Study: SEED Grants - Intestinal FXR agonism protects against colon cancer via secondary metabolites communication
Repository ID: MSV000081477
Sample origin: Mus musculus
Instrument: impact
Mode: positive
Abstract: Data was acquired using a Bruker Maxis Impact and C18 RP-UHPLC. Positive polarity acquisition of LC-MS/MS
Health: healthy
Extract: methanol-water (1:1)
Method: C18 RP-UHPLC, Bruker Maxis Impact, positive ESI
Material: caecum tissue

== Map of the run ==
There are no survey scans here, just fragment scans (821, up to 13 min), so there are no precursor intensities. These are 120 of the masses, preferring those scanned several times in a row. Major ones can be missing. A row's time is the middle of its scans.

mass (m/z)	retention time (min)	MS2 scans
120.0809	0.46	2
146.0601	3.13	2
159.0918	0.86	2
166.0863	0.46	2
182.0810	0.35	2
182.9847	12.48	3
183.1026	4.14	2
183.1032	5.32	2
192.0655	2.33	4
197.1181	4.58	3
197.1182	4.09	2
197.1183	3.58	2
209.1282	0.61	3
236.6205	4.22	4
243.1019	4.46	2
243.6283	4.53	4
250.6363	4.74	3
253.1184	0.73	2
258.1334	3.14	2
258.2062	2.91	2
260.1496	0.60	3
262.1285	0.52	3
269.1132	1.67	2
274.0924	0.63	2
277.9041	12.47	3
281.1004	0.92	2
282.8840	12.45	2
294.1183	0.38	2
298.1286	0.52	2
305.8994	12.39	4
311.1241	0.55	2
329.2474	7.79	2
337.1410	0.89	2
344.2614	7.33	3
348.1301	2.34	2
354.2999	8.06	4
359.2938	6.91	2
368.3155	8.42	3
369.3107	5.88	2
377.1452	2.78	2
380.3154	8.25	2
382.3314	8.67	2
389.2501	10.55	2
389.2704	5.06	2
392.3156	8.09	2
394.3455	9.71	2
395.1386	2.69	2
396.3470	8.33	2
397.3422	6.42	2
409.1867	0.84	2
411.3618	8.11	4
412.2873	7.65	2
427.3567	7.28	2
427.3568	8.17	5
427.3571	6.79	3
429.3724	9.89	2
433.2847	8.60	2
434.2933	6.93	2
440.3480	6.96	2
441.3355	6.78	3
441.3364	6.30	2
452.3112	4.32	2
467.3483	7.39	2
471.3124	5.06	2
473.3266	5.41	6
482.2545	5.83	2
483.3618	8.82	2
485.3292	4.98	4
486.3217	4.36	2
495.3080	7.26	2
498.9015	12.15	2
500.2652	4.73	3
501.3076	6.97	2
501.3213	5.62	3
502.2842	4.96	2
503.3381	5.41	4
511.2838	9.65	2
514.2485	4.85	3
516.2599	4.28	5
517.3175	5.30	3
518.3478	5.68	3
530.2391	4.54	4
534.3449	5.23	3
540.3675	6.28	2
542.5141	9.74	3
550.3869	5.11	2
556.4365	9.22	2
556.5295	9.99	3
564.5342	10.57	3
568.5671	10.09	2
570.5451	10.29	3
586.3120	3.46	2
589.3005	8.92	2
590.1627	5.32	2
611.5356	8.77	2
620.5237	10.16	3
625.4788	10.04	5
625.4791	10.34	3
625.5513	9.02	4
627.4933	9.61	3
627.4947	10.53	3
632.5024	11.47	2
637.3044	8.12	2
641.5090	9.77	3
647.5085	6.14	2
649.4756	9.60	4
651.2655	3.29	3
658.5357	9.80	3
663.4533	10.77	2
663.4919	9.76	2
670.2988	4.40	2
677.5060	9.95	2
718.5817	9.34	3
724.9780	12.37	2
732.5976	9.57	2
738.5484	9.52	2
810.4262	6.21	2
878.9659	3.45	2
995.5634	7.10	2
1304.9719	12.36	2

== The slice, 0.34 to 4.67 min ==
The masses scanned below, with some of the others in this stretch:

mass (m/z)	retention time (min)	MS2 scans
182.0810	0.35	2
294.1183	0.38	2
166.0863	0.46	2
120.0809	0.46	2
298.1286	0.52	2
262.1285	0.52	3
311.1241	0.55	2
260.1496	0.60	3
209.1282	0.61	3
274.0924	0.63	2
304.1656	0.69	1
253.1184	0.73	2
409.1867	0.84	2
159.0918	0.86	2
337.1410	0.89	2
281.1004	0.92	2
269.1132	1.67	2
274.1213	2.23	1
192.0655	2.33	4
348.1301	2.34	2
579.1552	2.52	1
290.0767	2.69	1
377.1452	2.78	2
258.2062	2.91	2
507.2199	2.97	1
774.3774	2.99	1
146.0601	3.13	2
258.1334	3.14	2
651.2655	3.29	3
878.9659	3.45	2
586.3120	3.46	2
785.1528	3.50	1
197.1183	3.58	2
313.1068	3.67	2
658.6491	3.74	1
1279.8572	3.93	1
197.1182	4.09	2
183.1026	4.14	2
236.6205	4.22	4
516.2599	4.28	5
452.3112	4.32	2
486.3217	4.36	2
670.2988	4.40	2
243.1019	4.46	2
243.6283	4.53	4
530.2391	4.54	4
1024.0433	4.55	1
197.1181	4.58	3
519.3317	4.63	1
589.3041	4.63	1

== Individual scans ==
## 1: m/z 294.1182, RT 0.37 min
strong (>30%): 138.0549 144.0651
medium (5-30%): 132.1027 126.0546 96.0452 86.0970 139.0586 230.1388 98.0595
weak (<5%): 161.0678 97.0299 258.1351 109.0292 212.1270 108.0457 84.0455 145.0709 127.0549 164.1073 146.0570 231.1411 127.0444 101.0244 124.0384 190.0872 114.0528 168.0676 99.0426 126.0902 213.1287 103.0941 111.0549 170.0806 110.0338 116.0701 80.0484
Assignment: Likely formula C11H19NO8 ([M+H]+, ion C11H20NO8+). Class: Organooxygen compounds.
Possible structures for C11H19NO8 [M+H]+ (probability):
N-Acetylmuramic Acid, CC(=O)NC1C(O)OC(CO)C(O)C1OC(C)C(=O)O: 0.49
not listed: 0.51
Fragment ions:
86.0970: C5H12N+
96.0452: C5H6NO+
98.0595: C5H8NO+
126.0546: C6H8NO2+
132.1027: C6H14NO2+
138.0549: C7H8NO2+
144.0651: C6H10NO3+

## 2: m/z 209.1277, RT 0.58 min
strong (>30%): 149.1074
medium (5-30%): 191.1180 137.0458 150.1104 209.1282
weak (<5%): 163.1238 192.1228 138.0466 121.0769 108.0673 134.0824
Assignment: The ion is C11H17N2O2+.
Fragment ions:
149.1074: C9H13N2+ (C2H4O2 lost)
191.1180: C11H15N2O+ (H2O lost)
209.1282: precursor

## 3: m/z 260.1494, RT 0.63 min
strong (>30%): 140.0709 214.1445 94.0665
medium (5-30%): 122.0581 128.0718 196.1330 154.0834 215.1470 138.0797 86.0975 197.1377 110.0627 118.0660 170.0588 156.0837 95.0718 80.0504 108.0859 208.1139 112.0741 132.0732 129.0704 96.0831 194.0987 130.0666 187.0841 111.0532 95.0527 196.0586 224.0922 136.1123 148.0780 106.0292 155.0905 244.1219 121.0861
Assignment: Likely formula C12H21NO5 ([M+H]+, ion C12H22NO5+). Class: Carboxylic acids and derivatives.
Fragment ions:
80.0504: C5H6N+
106.0292: C6H4NO+
118.0660: C8H8N+
121.0861: C5H13O3+
129.0704: C10H9+
136.1123: C9H14N+
140.0709: C7H10NO2+
196.1330: C11H18NO2+ (CH2O2 + H2O lost)
214.1445: C11H20NO3+ (CH2O2 lost)

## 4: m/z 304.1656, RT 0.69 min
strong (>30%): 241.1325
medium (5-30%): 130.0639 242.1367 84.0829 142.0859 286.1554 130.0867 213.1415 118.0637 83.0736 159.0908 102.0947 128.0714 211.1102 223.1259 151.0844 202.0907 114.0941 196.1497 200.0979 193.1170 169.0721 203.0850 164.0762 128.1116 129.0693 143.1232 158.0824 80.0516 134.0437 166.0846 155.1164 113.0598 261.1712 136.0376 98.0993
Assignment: Ion formula probably C16H22N3O3+.

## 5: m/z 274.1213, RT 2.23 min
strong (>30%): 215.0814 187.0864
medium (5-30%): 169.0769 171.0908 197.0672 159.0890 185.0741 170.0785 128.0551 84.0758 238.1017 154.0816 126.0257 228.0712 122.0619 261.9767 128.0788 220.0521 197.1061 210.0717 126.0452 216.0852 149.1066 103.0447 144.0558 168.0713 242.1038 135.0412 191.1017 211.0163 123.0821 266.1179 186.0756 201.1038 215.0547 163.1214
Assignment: No annotation.

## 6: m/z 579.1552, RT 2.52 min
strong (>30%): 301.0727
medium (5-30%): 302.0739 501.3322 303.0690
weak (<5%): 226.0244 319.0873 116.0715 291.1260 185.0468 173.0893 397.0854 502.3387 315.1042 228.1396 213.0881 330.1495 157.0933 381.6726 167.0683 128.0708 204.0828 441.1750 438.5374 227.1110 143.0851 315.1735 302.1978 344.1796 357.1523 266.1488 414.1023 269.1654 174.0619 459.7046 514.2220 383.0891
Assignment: Ranked ion formulas (unconfirmed): C20H33N2NaO14P+ 0.10.

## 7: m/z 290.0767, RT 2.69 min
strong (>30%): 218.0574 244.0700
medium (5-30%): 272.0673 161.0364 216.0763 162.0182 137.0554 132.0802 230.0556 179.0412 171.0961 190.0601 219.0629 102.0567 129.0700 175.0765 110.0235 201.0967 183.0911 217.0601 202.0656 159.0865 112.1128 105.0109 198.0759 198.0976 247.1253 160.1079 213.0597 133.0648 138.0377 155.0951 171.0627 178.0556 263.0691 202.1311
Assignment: Likely formula C13H11N3O5 ([M+H]+, ion C13H12N3O5+).
Fragment ions:
110.0235: C5H4NO2+
129.0700: C10H9+
132.0802: C9H10N+
133.0648: C9H9O+
183.0911: C12H11N2+
216.0763: C11H10N3O2+ (C2H2O3 lost)
217.0601: C11H9N2O3+ (C2H3NO2 lost)
218.0574: C12H10O4+•
230.0556: C11H8N3O3+ (C2H4O2 lost)
272.0673: C13H10N3O4+ (H2O lost)

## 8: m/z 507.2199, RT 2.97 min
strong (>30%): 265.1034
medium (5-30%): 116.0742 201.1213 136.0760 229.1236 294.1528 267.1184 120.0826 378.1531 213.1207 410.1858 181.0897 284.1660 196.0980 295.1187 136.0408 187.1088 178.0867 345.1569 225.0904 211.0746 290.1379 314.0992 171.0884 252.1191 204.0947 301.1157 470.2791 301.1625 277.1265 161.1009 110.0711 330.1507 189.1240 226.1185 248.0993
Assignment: Small ions: 136.0760 C8H10NO+, 110.0711 C5H8N3+. Commonly read as 136.0760 (tyrosine immonium), though other structures fit.

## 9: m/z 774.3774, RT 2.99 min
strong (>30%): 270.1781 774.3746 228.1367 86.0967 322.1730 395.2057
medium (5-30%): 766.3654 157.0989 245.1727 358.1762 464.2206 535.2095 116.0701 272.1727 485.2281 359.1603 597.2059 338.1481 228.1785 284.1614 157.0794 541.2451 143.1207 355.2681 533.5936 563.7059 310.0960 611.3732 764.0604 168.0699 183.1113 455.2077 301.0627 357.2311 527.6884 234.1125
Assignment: Small ions: 116.0701 C5H10NO2+, 86.0967 C5H12N+. Commonly read as 86.0967 (leucine or isoleucine immonium), though other structures fit.

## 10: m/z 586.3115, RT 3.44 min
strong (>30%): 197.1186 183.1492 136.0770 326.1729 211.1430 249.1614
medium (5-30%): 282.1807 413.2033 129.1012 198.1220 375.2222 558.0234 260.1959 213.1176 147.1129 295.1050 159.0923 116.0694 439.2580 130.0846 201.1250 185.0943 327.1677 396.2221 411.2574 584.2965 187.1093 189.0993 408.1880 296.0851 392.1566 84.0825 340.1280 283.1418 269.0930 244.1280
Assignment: Small ions: 159.0923 C10H11N2+, 147.1129 C6H15N2O2+.

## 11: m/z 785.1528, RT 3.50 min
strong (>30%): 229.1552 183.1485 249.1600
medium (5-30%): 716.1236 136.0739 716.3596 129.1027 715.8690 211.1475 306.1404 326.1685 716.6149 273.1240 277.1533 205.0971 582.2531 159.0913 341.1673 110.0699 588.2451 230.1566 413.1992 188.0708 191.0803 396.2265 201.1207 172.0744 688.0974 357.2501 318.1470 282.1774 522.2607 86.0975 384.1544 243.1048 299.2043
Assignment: Small ions: 159.0913 C10H11N2+, 129.1027 C6H13N2O+.

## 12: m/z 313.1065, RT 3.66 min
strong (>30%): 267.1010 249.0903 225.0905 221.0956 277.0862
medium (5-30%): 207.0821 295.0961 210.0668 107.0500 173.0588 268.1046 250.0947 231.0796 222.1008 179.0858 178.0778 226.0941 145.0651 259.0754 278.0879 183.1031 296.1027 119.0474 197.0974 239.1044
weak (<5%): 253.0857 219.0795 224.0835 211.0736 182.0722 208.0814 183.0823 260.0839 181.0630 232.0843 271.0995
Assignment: The ion is C18H17O5+.
Fragment ions:
107.0500: C7H7O+
145.0651: C10H9O+
173.0588: C11H9O2+
178.0778: C14H10+•
179.0858: C14H11+
210.0668: C14H10O2+•
221.0956: C16H13O+ (C2H4O4 lost)
225.0905: C15H13O2+ (C3H4O3 lost)
231.0796: C17H11O+
249.0903: C17H13O2+ (CH2O2 + H2O lost)
253.0857: C16H13O3+ (C2H4O2 lost)
259.0754: C18H11O2+ (3 H2O lost)
267.1010: C17H15O3+ (CH2O2 lost)
277.0862: C18H13O3+ (2 H2O lost)
295.0961: C18H15O4+ (H2O lost)

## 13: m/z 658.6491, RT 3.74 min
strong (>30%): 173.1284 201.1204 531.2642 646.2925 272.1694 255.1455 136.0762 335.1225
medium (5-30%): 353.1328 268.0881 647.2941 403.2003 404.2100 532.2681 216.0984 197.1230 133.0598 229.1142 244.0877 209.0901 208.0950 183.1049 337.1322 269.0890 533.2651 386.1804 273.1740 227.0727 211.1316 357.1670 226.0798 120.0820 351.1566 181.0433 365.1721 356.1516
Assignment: Small ions: 173.1284 C8H17N2O2+, 136.0762 C8H10NO+. Commonly read as 136.0762 (tyrosine immonium), though other structures fit.

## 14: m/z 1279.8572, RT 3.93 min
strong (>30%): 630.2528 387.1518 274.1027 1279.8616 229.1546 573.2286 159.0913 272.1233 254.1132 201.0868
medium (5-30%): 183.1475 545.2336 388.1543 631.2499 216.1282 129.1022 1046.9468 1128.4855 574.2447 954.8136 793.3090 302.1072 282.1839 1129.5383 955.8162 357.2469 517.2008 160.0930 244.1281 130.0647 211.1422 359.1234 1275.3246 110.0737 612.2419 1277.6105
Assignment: Small ions: 159.0913 C10H11N2+, 130.0647 C9H8N+, 129.1022 C6H13N2O+. Commonly read as 159.0913 (tryptophan immonium), though other structures fit.

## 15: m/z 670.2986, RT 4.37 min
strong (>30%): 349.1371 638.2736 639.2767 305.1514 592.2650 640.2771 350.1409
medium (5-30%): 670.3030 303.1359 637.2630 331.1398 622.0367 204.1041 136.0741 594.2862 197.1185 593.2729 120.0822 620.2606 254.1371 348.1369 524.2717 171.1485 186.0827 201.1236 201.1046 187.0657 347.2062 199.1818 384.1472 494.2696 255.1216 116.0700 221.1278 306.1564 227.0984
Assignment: Ion C36H41FN7O3S+; neutral C36H40FN7O3S, RDBE 20; structure open.
Fragment ions:
116.0700: C5H10NO2+
120.0822: C5H11FNO+
171.1485: C9H19N2O+
201.1236: C9H17N2O3+
221.1278: C12H17N2O2+
227.0984: C14H12FN2+
255.1216: C14H20FOS+
331.1398: C17H20FN4S+
347.2062: C18H32FO3S+
384.1472: C19H19FN5O3+
594.2862: C35H37FN5O3+ (CH4N2S lost)
620.2606: C35H35FN7OS+
637.2630: C35H36FN7O2S+•
638.2736: C35H37FN7O2S+ (CH4O lost)
639.2767: C35H38FN7O2S+•
670.3030: precursor

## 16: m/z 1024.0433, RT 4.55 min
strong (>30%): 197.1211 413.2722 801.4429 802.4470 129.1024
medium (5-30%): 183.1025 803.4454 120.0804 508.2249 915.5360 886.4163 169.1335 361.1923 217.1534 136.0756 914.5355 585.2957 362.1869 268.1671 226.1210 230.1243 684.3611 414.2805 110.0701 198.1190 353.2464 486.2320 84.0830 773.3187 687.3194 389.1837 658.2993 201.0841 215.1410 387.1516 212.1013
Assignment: Small ions: 169.1335 C9H17N2O+, 136.0756 C8H10NO+, 129.1024 C6H13N2O+, 120.0804 C8H10N+. Commonly read as 136.0756 (tyrosine immonium), 120.0804 (phenylalanine immonium), though other structures fit.

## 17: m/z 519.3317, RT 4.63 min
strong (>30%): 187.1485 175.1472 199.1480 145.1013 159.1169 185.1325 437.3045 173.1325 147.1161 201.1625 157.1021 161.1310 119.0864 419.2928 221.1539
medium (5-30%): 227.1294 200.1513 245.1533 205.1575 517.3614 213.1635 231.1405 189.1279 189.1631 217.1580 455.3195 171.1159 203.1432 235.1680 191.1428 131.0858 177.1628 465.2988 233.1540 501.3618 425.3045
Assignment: Likely formula C30H46O7 ([M+H]+, ion C30H47O7+). Class: Prenol lipids.
Fragment ions:
119.0864: C9H11+
131.0858: C10H11+
145.1013: C11H13+
147.1161: C11H15+
157.1021: C12H13+
159.1169: C12H15+
173.1325: C13H17+
175.1472: C13H19+
185.1325: C14H17+
187.1485: C14H19+
189.1279: C13H17O+
189.1631: C14H21+
191.1428: C13H19O+
199.1480: C15H19+
203.1432: C14H19O+
213.1635: C16H21+
217.1580: C15H21O+
221.1539: C14H21O2+
233.1540: C15H21O2+
245.1533: C16H21O2+
425.3045: C28H41O3+ (C2H6O4 lost)
437.3045: C29H41O3+
465.2988: C30H41O4+ (3 H2O lost)

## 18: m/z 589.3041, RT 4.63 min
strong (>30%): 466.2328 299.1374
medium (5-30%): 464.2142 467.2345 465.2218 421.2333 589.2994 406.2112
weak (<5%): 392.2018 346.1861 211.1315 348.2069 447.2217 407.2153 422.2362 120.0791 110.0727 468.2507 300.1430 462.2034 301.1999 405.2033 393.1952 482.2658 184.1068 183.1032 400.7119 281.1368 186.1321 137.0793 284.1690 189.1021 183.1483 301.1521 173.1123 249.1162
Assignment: Likely formula C33H40N4O6 ([M+H]+, ion C33H41N4O6+). Class: Tetrapyrroles and derivatives.
Possible structures for C33H40N4O6 [M+H]+ (probability):
CC=C1C(=CC2=NC(=Cc3[nH]c(CC4NC(=O)C(CC)=C4C)c(C)c3CCC(=O)O)C(CCC(=O)O)=C2C)NC(=O)C1C (in silico): 0.12
not listed: 0.88
Fragment ions:
299.1374: C14H21NO6+•
348.2069: C22H26N3O+
392.2018: C28H26NO+
406.2112: C24H28N3O3+
421.2333: C22H33N2O6+
466.2328: C26H32N3O5+
589.2994: precursor

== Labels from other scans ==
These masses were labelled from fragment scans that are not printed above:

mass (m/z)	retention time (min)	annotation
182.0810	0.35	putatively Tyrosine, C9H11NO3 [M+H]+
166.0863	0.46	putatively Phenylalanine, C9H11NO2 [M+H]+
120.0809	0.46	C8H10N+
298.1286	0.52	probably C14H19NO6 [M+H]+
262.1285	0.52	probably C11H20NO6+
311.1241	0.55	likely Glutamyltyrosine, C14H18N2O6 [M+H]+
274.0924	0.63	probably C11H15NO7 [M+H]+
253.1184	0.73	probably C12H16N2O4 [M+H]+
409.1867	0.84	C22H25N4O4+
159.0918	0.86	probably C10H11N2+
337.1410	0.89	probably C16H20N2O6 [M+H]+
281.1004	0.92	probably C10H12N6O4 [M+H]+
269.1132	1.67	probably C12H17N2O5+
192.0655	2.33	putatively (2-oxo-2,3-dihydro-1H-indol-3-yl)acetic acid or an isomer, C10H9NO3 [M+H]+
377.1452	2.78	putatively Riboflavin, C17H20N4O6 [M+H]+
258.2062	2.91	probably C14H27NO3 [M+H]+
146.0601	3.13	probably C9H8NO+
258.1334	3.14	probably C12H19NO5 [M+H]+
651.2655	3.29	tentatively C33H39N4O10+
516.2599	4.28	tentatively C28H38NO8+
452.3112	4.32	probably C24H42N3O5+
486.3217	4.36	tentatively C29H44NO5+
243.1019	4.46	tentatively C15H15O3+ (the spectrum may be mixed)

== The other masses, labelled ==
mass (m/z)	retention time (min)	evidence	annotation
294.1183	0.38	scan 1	probably C11H19NO8 [M+H]+
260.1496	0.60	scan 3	probably C12H21NO5 [M+H]+
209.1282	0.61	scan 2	C11H17N2O2+
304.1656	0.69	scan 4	tentatively C16H22N3O3+
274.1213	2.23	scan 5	unknown
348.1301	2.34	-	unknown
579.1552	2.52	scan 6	unknown
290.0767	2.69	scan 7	probably C13H11N3O5 [M+H]+
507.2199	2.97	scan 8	unknown
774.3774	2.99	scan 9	unknown
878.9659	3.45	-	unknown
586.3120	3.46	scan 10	unknown
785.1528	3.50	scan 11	unknown
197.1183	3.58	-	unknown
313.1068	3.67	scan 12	C18H17O5+
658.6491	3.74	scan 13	unknown
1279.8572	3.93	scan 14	unknown
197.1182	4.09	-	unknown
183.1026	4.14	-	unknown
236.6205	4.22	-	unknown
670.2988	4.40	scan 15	C36H41FN7O3S+
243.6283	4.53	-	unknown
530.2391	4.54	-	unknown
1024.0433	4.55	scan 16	unknown
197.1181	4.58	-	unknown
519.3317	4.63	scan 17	probably C30H46O7 [M+H]+
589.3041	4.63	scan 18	probably C33H40N4O6 [M+H]+